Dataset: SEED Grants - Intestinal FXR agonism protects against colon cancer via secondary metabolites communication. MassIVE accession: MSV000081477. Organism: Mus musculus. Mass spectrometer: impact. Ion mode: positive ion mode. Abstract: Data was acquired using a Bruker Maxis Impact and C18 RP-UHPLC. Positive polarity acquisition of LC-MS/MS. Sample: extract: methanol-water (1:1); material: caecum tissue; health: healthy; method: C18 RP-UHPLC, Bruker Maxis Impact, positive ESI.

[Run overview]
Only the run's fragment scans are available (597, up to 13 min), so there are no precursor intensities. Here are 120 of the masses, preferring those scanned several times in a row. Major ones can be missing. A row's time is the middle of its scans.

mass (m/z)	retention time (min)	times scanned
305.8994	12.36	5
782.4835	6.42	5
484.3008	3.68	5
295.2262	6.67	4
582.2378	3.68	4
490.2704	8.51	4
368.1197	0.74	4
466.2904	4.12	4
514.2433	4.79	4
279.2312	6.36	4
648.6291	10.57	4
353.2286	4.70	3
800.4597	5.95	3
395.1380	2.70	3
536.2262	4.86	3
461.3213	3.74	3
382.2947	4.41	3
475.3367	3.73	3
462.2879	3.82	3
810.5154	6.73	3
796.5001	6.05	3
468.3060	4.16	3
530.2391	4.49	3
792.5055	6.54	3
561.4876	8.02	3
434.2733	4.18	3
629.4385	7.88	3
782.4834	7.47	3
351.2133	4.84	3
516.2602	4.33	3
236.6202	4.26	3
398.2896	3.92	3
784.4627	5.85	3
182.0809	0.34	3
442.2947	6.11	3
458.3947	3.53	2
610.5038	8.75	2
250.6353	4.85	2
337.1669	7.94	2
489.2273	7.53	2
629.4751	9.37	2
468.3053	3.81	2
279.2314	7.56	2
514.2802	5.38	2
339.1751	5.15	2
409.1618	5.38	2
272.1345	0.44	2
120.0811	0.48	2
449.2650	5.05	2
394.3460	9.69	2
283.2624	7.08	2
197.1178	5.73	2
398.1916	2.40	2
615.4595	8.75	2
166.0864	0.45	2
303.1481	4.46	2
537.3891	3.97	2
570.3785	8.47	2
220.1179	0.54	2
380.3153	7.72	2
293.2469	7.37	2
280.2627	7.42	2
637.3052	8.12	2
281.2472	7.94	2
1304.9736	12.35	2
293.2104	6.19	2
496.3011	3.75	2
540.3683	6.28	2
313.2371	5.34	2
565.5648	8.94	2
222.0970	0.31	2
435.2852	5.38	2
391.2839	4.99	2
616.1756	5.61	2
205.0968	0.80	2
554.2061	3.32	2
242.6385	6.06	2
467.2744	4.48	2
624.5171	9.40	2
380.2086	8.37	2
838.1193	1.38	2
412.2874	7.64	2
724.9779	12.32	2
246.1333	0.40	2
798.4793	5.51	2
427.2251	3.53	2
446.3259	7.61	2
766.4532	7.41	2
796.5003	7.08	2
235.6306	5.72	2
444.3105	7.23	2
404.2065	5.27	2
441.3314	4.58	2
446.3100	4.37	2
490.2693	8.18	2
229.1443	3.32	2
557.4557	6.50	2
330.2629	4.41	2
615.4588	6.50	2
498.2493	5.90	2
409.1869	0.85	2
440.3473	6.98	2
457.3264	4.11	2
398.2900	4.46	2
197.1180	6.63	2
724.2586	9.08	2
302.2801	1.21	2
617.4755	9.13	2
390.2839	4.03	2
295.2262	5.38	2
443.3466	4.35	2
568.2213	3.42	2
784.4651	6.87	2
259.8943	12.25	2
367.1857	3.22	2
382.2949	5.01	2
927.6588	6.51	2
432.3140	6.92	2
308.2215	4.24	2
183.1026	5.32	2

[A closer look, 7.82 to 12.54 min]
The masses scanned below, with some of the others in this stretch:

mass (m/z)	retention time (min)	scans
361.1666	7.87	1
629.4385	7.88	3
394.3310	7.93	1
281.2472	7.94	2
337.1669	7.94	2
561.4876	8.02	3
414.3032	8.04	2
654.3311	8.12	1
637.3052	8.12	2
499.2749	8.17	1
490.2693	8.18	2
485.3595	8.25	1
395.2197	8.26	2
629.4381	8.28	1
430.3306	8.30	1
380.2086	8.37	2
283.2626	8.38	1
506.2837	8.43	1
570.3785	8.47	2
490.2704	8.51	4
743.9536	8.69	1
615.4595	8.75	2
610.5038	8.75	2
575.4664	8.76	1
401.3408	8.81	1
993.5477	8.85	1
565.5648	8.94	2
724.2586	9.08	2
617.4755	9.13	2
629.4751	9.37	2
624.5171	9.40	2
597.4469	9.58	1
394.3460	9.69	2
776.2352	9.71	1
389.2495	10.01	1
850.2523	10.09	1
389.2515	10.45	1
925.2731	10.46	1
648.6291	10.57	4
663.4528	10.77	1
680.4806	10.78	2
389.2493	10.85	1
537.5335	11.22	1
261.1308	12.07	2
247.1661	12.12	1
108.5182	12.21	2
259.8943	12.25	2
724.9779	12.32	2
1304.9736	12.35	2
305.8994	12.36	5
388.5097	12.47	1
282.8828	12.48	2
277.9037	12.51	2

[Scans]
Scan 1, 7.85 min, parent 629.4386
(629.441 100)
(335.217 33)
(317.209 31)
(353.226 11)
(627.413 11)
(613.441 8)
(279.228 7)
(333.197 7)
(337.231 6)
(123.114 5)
Best ion formula, uncertain: C36H62NaO7+.

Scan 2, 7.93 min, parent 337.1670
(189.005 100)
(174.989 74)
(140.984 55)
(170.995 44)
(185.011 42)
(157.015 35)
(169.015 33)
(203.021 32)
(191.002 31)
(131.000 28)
Likely metal adduct ion.

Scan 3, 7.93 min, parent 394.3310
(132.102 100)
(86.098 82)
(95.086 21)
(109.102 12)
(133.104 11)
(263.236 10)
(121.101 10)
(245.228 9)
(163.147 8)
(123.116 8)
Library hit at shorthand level: FA 18:2 amide of leucine | C24H43NO3 | [M+H]+.
Peak assignments:
- 95.086 = C7H11+
- 121.101 = C9H13+
- 123.116 = C9H15+
- 132.102 = C6H14NO2+
- 163.147 = C12H19+
- 263.236 = C18H31O+ (loss of C6H13NO2)

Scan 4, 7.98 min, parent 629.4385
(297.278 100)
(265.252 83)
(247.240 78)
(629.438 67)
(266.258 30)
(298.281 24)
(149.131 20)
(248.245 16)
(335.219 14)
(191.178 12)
Best ion formula, uncertain: C36H62NaO7+.
Peak assignments:
- 265.252 = C18H33O+
- 297.278 = C19H37O2+
- 335.219 = C18H32NaO4+
- 629.438 = precursor

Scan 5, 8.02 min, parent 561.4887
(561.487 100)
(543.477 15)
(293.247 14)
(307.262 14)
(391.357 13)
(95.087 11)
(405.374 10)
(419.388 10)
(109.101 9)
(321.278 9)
Best ion formula, uncertain: C36H65O4+.
Peak assignments:
- 109.101 = C8H13+
- 293.247 = C19H33O2+
- 307.262 = C20H35O2+
- 321.278 = C21H37O2+
- 391.357 = C26H47O2+ (loss of C10H18O2)
- 405.374 = C27H49O2+ (loss of C9H16O2)
- 419.388 = C28H51O2+ (loss of C8H14O2)
- 543.477 = C36H63O3+ (loss of H2O)
- 561.487 = precursor

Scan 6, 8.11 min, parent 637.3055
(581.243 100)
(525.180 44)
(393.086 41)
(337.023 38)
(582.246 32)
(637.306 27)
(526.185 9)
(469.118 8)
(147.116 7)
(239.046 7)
Best ion formula, uncertain: C33H51O8P2+.
Peak assignments:
- 147.116 = C11H15+
- 239.046 = C11H12O4P+
- 337.023 = C11H15O8P2+
- 393.086 = C15H23O8P2+
- 469.118 = C21H27O8P2+ (loss of C12H24)
- 525.180 = C25H35O8P2+ (loss of C8H16)
- 581.243 = C29H43O8P2+ (loss of C4H8)
- 637.306 = precursor
Possible structures for C33H50O8P2 [M+H]+ (probability):
- 47% CC(C)(C)c1ccc(OP2(=O)OCC3(CO2)COP(=O)(Oc2ccc(C(C)(C)C)cc2C(C)(C)C)OC3)c(C(C)(C)C)c1
- 53% something else

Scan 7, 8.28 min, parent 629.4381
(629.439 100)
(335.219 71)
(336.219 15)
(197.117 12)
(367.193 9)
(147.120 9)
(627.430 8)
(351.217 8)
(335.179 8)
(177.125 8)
Best ion formula, uncertain: C36H62NaO7+.
Peak assignments:
- 177.125 = C10H18NaO+
- 197.117 = C11H17O3+
- 335.219 = C18H32NaO4+
- 351.217 = C20H31O5+
- 629.439 = precursor

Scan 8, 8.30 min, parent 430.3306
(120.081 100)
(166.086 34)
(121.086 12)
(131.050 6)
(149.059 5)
Ion C27H44NO3+, likely [M+H]+ of C27H43NO3; structure open.
Peak assignments:
- 120.081 = C8H10N+
- 131.050 = C9H7O+
- 149.059 = C9H9O2+
- 166.086 = C9H12NO2+

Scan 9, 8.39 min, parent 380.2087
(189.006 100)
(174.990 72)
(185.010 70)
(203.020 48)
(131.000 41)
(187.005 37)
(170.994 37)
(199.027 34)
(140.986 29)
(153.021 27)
Likely metal adduct ion.

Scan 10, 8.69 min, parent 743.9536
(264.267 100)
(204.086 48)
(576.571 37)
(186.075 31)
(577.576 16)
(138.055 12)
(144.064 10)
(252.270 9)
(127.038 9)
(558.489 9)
Small ions: 138.055 C7H8NO2+.

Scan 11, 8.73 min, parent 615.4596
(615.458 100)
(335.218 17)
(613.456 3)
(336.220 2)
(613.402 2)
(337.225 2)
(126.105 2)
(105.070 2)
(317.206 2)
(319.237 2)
Best ion formula, uncertain: C36H64NaO6+.
Peak assignments:
- 105.070 = C8H9+
- 335.218 = C18H32NaO4+

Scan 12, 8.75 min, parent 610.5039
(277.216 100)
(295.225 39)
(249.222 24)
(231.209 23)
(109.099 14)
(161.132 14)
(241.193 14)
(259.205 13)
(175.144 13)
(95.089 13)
Ion C36H68NO6+, likely [M+NH4]+ of C36H64O6; structure open.
Peak assignments:
- 161.132 = C12H17+
- 249.222 = C17H29O+
- 259.205 = C18H27O+
- 277.216 = C18H29O2+

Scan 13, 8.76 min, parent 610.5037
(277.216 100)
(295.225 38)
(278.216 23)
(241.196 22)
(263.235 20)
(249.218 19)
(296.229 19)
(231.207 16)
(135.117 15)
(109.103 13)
Ion C36H68NO6+, likely [M+NH4]+ of C36H64O6; structure open.

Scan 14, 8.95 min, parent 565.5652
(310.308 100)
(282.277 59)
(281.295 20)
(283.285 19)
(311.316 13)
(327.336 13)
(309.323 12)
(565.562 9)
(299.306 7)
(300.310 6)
Ion formula C36H73N2O2+; adduct and structure open. This scan alone may not settle the call.

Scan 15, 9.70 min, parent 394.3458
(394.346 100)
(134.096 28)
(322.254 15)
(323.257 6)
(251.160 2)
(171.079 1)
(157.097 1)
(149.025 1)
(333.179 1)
Likely DODPA, CC(C)(C)CC(C)(C)c1ccc(Nc2ccc(C(C)(C)CC(C)(C)C)cc2)cc1 or a close isomer (C28H43N, [M+H]+). Class: Benzene and substituted derivatives. This scan alone may not settle the call.
Peak assignments:
- 134.096 = C9H12N+
- 322.254 = C23H32N+ (loss of C5H12)
- 394.346 = precursor
Possible structures for C28H43N [M+H]+ (probability):
- 43% DODPA, CC(C)(C)CC(C)(C)c1ccc(Nc2ccc(C(C)(C)CC(C)(C)C)cc2)cc1
- 9% CCCCCC(C)(C)c1ccc(Nc2ccc(C(C)(C)CCCCC)cc2)cc1
- 3% CCCC(C)C(C)(C)c1ccc(Nc2ccc(C(C)(C)C(C)CCC)cc2)cc1
- 45% something else

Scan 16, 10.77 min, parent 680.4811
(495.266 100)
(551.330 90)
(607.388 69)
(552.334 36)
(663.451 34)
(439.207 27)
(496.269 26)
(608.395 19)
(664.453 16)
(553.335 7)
Likely Tris(2,4-di-tert-butylphenyl)phosphate, CC(C)(C)c1ccc(OP(=O)(Oc2ccc(C(C)(C)C)cc2C(C)(C)C)Oc2ccc(C(C)(C)C)cc2C(C)(C)C)c(C(C)(C)C)c1 (C42H63O4P, [M+NH4]+). Class: Organic phosphoric acids and derivatives.
Peak assignments:
- 495.266 = C30H40O4P+ (loss of C12H27N)
- 551.330 = C34H48O4P+ (loss of C8H19N)
Possible structures for C42H63O4P [M+NH4]+ (probability):
- 80% Tris(2,4-di-tert-butylphenyl)phosphate, CC(C)(C)c1ccc(OP(=O)(Oc2ccc(C(C)(C)C)cc2C(C)(C)C)Oc2ccc(C(C)(C)C)cc2C(C)(C)C)c(C(C)(C)C)c1
- 20% something else

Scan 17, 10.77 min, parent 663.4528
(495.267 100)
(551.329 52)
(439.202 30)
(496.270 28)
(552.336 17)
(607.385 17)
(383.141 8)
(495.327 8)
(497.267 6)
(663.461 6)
Elutes with scan 16, and the two masses fit one molecule, C42H63O4P, as [M+NH4]+ there and [M+H]+ here. Tris(2,4-di-tert-butylphenyl)phosphate, C42H63O4P, [M+H]+, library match (level 2). SMILES CC(C)(C)c1ccc(OP(=O)(Oc2ccc(C(C)(C)C)cc2C(C)(C)C)Oc2ccc(C(C)(C)C)cc2C(C)(C)C)c(C(C)(C)C)c1.
Peak assignments:
- 383.141 = C22H24O4P+
- 439.202 = C26H32O4P+
- 495.267 = C30H40O4P+ (loss of C12H24)
- 551.329 = C34H48O4P+ (loss of C8H16)
- 552.336 = C34H49O4P+•
- 663.461 = precursor

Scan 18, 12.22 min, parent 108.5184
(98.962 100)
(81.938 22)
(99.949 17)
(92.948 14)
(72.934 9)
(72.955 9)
Likely inorganic or metal-containing ion.

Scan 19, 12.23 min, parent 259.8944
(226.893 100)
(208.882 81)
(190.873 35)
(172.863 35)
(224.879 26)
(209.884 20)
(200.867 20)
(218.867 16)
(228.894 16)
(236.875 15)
Likely inorganic or metal-containing ion.

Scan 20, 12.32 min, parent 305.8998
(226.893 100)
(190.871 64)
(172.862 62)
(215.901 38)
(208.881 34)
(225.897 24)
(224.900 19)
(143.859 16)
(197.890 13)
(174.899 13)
Likely inorganic or metal-containing ion.

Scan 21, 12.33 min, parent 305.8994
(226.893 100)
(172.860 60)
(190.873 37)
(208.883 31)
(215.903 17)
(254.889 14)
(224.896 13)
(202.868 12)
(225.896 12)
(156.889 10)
Likely inorganic or metal-containing ion.

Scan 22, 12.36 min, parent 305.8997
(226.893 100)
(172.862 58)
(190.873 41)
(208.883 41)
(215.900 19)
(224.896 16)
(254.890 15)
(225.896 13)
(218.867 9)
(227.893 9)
Likely inorganic or metal-containing ion.

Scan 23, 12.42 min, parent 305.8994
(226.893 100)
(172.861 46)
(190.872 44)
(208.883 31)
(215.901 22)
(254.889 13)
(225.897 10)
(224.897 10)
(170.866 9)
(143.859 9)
Likely inorganic or metal-containing ion.

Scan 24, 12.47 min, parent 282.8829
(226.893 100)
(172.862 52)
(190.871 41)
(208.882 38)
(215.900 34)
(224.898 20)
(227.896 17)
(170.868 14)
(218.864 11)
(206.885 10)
Likely inorganic or metal-containing ion.

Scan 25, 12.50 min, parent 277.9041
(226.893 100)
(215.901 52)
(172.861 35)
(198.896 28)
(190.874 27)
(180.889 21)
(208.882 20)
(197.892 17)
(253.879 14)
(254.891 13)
Likely inorganic or metal-containing ion.

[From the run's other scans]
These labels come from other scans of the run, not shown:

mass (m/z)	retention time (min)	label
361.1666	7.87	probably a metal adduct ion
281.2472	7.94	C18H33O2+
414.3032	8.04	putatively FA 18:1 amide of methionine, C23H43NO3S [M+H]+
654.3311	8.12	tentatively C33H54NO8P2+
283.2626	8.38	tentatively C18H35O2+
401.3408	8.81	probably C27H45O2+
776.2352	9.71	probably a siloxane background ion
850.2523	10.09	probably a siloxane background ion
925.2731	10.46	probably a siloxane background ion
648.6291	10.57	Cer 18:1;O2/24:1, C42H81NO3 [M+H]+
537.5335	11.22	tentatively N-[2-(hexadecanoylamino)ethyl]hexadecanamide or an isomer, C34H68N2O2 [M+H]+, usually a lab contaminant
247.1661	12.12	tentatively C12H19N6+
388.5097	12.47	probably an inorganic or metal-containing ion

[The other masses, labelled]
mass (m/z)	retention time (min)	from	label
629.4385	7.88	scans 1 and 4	tentatively C36H62NaO7+
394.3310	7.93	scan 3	putatively FA 18:2 amide of leucine, C24H43NO3 [M+H]+
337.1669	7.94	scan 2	probably a metal adduct ion
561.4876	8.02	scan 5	tentatively C36H65O4+
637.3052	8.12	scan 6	tentatively C33H51O8P2+
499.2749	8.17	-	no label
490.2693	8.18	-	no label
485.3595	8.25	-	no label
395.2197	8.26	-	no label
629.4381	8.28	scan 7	tentatively C36H62NaO7+
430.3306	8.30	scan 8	probably C27H43NO3 [M+H]+
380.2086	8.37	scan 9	probably a metal adduct ion
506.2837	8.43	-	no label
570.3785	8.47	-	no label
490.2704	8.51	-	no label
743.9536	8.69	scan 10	no label
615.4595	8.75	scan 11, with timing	probably [M+Na]+ of the molecule that gives 610.5038 (C36H64O6)
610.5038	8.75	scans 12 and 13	probably C36H64O6 [M+NH4]+
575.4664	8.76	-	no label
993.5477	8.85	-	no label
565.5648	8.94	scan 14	probably C36H73N2O2+
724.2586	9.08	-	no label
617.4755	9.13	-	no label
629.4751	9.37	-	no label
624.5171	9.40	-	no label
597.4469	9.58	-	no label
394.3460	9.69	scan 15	likely DODPA or an isomer, C28H43N [M+H]+, usually a lab contaminant
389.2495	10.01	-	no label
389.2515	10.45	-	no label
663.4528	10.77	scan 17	putatively Tris(2,4-di-tert-butylphenyl)phosphate, C42H63O4P [M+H]+, usually a lab contaminant
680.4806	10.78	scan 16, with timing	probably [M+NH4]+ of the molecule that gives 663.4528 (putatively Tris(2,4-di-tert-butylphenyl)phosphate), usually a lab contaminant
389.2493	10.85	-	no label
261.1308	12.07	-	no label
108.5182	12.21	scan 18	probably an inorganic or metal-containing ion
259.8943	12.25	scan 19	probably an inorganic or metal-containing ion
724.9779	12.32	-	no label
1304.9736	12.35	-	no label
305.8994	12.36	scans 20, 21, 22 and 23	probably an inorganic or metal-containing ion
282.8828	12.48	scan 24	probably an inorganic or metal-containing ion
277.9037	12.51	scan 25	probably an inorganic or metal-containing ion

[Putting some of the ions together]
- At 8.75 min, 2 masses probably come from one molecule, C36H64O6: 610.5038 [M+NH4]+ and 615.4595 [M+Na]+.
- At 10.77 min, 2 masses probably come from one molecule, putatively Tris(2,4-di-tert-butylphenyl)phosphate (C42H63O4P), usually a lab contaminant: 663.4528 [M+H]+ and 680.4806 [M+NH4]+.